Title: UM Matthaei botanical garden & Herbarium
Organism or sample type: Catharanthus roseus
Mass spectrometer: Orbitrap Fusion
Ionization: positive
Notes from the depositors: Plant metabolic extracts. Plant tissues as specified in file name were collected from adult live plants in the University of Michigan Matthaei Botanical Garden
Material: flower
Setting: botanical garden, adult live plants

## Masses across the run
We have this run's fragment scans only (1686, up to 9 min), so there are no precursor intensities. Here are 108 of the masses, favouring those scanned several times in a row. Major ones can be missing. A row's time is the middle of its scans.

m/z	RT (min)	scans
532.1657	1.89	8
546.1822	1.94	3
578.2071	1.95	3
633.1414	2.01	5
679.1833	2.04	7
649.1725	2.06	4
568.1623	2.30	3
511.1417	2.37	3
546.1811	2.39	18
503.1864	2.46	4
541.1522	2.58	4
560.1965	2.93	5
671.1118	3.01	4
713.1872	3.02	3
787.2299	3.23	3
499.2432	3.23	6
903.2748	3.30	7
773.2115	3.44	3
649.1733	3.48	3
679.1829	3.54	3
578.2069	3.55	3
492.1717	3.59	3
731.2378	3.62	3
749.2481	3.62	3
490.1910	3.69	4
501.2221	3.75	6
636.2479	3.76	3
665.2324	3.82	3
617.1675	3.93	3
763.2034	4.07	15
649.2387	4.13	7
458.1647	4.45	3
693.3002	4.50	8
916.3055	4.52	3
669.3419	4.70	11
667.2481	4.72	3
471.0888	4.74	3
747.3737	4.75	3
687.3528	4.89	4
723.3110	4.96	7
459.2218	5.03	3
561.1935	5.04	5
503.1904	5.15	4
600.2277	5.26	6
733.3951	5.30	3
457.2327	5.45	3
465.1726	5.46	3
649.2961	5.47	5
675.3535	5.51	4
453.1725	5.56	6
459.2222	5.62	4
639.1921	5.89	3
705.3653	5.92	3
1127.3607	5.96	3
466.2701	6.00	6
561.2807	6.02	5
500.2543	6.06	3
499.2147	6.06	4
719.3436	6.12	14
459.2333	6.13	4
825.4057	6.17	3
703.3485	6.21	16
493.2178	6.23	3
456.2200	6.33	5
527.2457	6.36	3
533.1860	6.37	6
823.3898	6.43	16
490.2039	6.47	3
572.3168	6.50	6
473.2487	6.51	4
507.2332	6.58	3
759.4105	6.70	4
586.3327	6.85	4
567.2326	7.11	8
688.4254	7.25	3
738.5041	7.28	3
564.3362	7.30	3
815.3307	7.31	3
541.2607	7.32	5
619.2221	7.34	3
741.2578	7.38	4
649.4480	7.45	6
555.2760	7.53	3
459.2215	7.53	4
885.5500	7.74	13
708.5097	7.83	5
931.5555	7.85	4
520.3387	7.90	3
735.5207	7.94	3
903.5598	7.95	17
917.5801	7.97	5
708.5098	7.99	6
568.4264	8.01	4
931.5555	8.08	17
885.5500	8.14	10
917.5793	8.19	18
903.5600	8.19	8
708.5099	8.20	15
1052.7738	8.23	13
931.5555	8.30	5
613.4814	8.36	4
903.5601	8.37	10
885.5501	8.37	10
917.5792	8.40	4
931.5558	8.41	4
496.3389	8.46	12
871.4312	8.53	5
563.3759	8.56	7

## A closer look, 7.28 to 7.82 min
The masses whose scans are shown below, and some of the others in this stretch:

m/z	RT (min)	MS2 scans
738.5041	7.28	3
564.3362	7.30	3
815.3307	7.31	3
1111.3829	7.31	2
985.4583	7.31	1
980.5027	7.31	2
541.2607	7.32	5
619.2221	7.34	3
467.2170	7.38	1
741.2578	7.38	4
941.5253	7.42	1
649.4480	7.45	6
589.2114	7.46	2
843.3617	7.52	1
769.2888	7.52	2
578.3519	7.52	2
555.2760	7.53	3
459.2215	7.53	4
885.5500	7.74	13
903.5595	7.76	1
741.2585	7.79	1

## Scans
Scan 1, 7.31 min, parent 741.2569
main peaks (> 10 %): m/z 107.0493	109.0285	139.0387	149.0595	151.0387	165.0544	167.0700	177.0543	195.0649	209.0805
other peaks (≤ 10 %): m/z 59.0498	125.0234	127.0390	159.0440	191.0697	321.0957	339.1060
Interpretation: Tentative composition C34H45O18+.
Peaks: 339.1060 = C16H19O8+; 321.0957 = C16H17O7+; 209.0805 = C11H13O4+; 195.0649 = C10H11O4+; 191.0697 = C11H11O3+; 177.0543 = C10H9O3+; 167.0700 = C9H11O3+; 165.0544 = C9H9O3+; 159.0440 = C10H7O2+; 151.0387 = C8H7O3+; 149.0595 = C9H9O2+; 139.0387 = C7H7O3+; 127.0390 = C6H7O3+; 125.0234 = C6H5O3+; 109.0285 = C6H5O2+; 107.0493 = C7H7O+; 59.0498 = C3H7O+

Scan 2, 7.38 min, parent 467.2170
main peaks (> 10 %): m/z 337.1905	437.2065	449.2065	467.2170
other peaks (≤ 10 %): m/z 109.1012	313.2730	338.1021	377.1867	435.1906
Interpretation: Tentative composition C26H31N2O6+.
Possible structures for C26H30N2O6 [M+H]+ (probability): 0.16 Cc1c(C(O)CN2CCN(CC(O)c3ccc4c(c3C)COC4=O)CC2)ccc2c1COC2=O; 0.84 none of these
Peaks: 467.2170 = C26H31N2O6+ precursor; 449.2065 = C26H29N2O5+; 437.2065 = C25H29N2O5+; 435.1906 = C25H27N2O5+; 377.1867 = C23H25N2O3+; 338.1021 = C19H16NO5+; 337.1905 = C21H25N2O2+; 109.1012 = C8H13+

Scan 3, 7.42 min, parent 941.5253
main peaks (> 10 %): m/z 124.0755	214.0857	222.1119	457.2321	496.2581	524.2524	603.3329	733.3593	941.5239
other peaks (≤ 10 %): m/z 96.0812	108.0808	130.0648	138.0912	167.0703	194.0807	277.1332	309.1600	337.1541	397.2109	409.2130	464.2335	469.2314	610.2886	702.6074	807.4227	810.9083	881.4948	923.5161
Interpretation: By mass alone: 138.0912 C8H12NO+, 130.0648 C9H8N+, 108.0808 C7H10N+, 96.0812 C6H10N+.

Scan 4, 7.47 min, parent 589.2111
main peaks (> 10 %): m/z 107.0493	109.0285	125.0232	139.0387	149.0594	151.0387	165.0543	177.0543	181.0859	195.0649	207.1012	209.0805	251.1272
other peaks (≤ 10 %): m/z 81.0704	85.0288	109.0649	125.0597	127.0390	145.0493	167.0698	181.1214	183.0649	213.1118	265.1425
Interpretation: Ranked ion formulas (unconfirmed): C26H37O15+ 0.67; C24H38NaO15+ 0.12. Top candidate: [M+H]+ of C26H36O15. If C26H37O15+: fragments: 265.1425 C15H21O4+, 251.1272 C14H19O4+, 213.1118 C11H17O4+, 209.0805 C11H13O4+, 207.1012 C12H15O3+, 195.0649 C10H11O4+, 183.0649 C9H11O4+, 181.1214 C11H17O2+, 181.0859 C10H13O3+, 177.0543 C10H9O3+, 167.0698 C9H11O3+, 165.0543 C9H9O3+, 151.0387 C8H7O3+, 149.0594 C9H9O2+, 145.0493 C6H9O4+, 139.0387 C7H7O3+, 127.0390 C6H7O3+, 125.0597 C7H9O2+, 125.0232 C6H5O3+, 109.0649 C7H9O+, 109.0285 C6H5O2+, 107.0493 C7H7O+, 85.0288 C4H5O2+, 81.0704 C6H9+.

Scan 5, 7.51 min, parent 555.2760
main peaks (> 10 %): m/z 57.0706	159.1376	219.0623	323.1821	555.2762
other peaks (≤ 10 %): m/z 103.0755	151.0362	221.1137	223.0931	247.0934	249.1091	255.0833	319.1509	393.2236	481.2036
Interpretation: Mass differences fit C6H10O5 to 393.2236. By mass alone: 103.0755 C5H11O2+, 57.0706 C4H9+. Ranked ion formulas (unconfirmed): C26H44NaO11+ 0.17.

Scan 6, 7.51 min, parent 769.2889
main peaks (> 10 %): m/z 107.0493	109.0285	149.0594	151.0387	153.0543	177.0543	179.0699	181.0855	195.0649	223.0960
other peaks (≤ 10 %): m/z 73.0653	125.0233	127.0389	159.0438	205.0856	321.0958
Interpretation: By mass alone: 127.0389 C6H7O3+, 125.0233 C6H5O3+, 109.0285 C6H5O2+, 107.0493 C7H7O+, 73.0653 C4H9O+.

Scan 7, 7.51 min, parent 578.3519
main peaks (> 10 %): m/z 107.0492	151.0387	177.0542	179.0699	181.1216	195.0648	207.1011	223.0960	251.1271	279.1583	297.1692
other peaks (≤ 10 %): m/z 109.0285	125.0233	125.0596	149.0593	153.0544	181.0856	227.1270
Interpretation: By mass alone: 125.0596 C7H9O2+, 125.0233 C6H5O3+, 109.0285 C6H5O2+, 107.0492 C7H7O+. Ranked ion formulas (unconfirmed): C32H52NO6S+ 0.10.

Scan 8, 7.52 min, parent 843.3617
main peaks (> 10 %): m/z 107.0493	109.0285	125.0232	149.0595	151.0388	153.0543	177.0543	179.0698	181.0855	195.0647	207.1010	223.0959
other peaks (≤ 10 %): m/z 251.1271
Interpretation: By mass alone: 125.0232 C6H5O3+, 109.0285 C6H5O2+, 107.0493 C7H7O+.

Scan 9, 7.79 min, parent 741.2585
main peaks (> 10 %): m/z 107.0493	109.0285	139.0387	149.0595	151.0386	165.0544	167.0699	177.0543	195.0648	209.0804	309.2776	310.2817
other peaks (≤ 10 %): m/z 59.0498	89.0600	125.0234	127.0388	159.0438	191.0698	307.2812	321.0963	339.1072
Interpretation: Tentative composition C34H45O18+.
Peaks: 339.1072 = C16H19O8+; 321.0963 = C16H17O7+; 309.2776 = C20H37O2+; 209.0804 = C11H13O4+; 195.0648 = C10H11O4+; 191.0698 = C11H11O3+; 177.0543 = C10H9O3+; 167.0699 = C9H11O3+; 165.0544 = C9H9O3+; 159.0438 = C10H7O2+; 151.0386 = C8H7O3+; 149.0595 = C9H9O2+; 139.0387 = C7H7O3+; 127.0388 = C6H7O3+; 125.0234 = C6H5O3+; 109.0285 = C6H5O2+; 107.0493 = C7H7O+; 89.0600 = C4H9O2+; 59.0498 = C3H7O+

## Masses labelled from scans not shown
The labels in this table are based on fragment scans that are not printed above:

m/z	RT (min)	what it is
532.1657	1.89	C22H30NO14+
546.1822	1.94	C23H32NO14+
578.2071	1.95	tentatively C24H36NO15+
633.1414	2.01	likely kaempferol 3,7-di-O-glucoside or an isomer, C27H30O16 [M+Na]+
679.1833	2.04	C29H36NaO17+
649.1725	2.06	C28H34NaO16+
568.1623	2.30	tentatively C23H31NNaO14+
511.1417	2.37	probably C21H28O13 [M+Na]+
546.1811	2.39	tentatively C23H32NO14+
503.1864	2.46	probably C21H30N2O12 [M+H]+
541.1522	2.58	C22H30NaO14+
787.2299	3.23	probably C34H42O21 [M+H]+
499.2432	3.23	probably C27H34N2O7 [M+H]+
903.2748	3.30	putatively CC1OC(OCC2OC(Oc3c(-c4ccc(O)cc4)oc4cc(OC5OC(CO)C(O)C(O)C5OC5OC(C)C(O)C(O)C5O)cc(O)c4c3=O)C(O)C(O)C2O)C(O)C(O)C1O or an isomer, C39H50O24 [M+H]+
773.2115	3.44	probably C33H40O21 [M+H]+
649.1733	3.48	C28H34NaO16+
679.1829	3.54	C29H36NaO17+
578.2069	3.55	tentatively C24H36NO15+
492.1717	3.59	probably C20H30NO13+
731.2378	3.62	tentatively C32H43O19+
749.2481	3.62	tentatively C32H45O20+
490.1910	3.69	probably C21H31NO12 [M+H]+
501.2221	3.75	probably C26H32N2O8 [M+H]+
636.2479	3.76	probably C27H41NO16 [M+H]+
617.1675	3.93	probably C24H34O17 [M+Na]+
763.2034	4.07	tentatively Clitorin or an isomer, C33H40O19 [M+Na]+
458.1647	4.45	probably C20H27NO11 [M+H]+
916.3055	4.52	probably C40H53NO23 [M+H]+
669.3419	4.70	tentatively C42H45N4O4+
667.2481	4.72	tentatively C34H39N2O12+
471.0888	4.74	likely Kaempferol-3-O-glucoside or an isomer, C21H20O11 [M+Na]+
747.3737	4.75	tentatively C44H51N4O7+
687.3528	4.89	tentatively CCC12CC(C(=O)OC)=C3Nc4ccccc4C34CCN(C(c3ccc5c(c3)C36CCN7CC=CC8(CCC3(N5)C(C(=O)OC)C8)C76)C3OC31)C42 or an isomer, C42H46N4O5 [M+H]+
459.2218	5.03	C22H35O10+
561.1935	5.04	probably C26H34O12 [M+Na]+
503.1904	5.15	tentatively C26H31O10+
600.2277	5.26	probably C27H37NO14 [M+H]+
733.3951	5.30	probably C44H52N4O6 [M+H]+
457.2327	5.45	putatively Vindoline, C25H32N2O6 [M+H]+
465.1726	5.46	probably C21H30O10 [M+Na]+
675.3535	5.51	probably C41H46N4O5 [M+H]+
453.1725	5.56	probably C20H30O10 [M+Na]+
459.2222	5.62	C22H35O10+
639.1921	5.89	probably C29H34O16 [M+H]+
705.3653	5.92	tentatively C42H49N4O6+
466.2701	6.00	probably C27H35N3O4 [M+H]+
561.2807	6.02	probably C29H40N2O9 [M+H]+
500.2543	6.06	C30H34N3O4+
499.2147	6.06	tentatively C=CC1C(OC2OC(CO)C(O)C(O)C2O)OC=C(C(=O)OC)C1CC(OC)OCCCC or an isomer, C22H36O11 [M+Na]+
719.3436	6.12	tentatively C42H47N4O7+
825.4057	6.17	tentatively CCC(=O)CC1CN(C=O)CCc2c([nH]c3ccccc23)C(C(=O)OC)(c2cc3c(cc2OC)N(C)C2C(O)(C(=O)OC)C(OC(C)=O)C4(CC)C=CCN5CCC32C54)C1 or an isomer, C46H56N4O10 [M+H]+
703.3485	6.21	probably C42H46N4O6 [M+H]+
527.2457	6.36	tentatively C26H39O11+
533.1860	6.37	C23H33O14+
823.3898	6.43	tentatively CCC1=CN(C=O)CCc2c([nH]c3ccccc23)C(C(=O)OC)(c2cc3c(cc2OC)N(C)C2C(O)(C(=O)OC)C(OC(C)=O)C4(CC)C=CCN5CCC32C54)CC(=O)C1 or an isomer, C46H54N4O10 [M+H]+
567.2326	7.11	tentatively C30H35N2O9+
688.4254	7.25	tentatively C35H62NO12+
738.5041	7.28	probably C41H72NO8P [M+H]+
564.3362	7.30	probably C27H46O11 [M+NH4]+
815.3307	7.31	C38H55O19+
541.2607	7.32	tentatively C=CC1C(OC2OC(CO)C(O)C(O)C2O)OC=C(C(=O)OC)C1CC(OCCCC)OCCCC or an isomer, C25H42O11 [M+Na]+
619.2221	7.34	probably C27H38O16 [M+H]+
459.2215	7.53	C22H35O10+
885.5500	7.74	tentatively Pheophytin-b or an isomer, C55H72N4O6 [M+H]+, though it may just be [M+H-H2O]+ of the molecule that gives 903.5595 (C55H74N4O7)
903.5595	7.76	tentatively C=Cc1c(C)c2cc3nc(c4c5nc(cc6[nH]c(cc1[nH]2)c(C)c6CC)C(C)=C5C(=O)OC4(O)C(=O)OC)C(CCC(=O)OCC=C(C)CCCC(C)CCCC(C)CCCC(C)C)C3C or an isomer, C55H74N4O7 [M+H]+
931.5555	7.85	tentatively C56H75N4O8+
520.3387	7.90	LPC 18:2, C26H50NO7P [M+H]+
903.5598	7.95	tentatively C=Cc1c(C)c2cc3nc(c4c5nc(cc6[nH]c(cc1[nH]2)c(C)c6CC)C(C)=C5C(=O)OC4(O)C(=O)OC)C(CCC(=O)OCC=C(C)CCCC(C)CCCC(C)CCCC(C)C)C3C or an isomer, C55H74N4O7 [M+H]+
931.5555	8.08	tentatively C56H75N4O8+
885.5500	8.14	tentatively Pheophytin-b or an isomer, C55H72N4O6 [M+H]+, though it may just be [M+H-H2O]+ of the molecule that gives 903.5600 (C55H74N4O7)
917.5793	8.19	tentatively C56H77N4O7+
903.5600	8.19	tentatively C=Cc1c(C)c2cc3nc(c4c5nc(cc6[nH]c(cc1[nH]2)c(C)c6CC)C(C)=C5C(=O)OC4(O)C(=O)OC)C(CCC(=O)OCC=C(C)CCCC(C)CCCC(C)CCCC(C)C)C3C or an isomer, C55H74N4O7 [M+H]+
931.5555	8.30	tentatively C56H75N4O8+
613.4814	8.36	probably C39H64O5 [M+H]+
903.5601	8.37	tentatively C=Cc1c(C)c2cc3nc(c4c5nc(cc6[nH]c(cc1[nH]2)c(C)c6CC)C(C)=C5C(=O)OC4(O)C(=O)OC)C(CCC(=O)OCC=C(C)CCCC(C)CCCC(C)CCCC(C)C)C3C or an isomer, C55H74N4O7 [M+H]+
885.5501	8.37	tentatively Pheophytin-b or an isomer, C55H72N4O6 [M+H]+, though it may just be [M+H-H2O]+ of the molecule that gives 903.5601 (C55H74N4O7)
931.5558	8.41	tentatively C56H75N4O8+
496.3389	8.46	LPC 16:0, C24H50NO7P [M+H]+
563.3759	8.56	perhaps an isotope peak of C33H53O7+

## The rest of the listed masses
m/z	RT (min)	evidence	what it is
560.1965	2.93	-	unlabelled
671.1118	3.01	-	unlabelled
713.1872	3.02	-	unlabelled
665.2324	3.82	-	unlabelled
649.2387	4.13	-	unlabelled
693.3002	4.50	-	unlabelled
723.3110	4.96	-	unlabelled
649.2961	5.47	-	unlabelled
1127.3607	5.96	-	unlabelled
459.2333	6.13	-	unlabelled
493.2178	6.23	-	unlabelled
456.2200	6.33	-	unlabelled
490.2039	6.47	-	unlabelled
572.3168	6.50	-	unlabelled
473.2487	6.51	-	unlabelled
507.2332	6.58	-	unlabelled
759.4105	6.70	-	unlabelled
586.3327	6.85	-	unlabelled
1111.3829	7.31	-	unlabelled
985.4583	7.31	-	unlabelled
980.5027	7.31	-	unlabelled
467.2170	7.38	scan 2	tentatively C26H31N2O6+
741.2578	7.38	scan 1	tentatively C34H45O18+
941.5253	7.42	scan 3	unlabelled
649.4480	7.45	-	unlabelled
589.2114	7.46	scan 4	unlabelled
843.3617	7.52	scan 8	unlabelled
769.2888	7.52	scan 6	unlabelled
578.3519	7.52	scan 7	unlabelled
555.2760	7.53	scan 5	unlabelled
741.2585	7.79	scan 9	tentatively C34H45O18+
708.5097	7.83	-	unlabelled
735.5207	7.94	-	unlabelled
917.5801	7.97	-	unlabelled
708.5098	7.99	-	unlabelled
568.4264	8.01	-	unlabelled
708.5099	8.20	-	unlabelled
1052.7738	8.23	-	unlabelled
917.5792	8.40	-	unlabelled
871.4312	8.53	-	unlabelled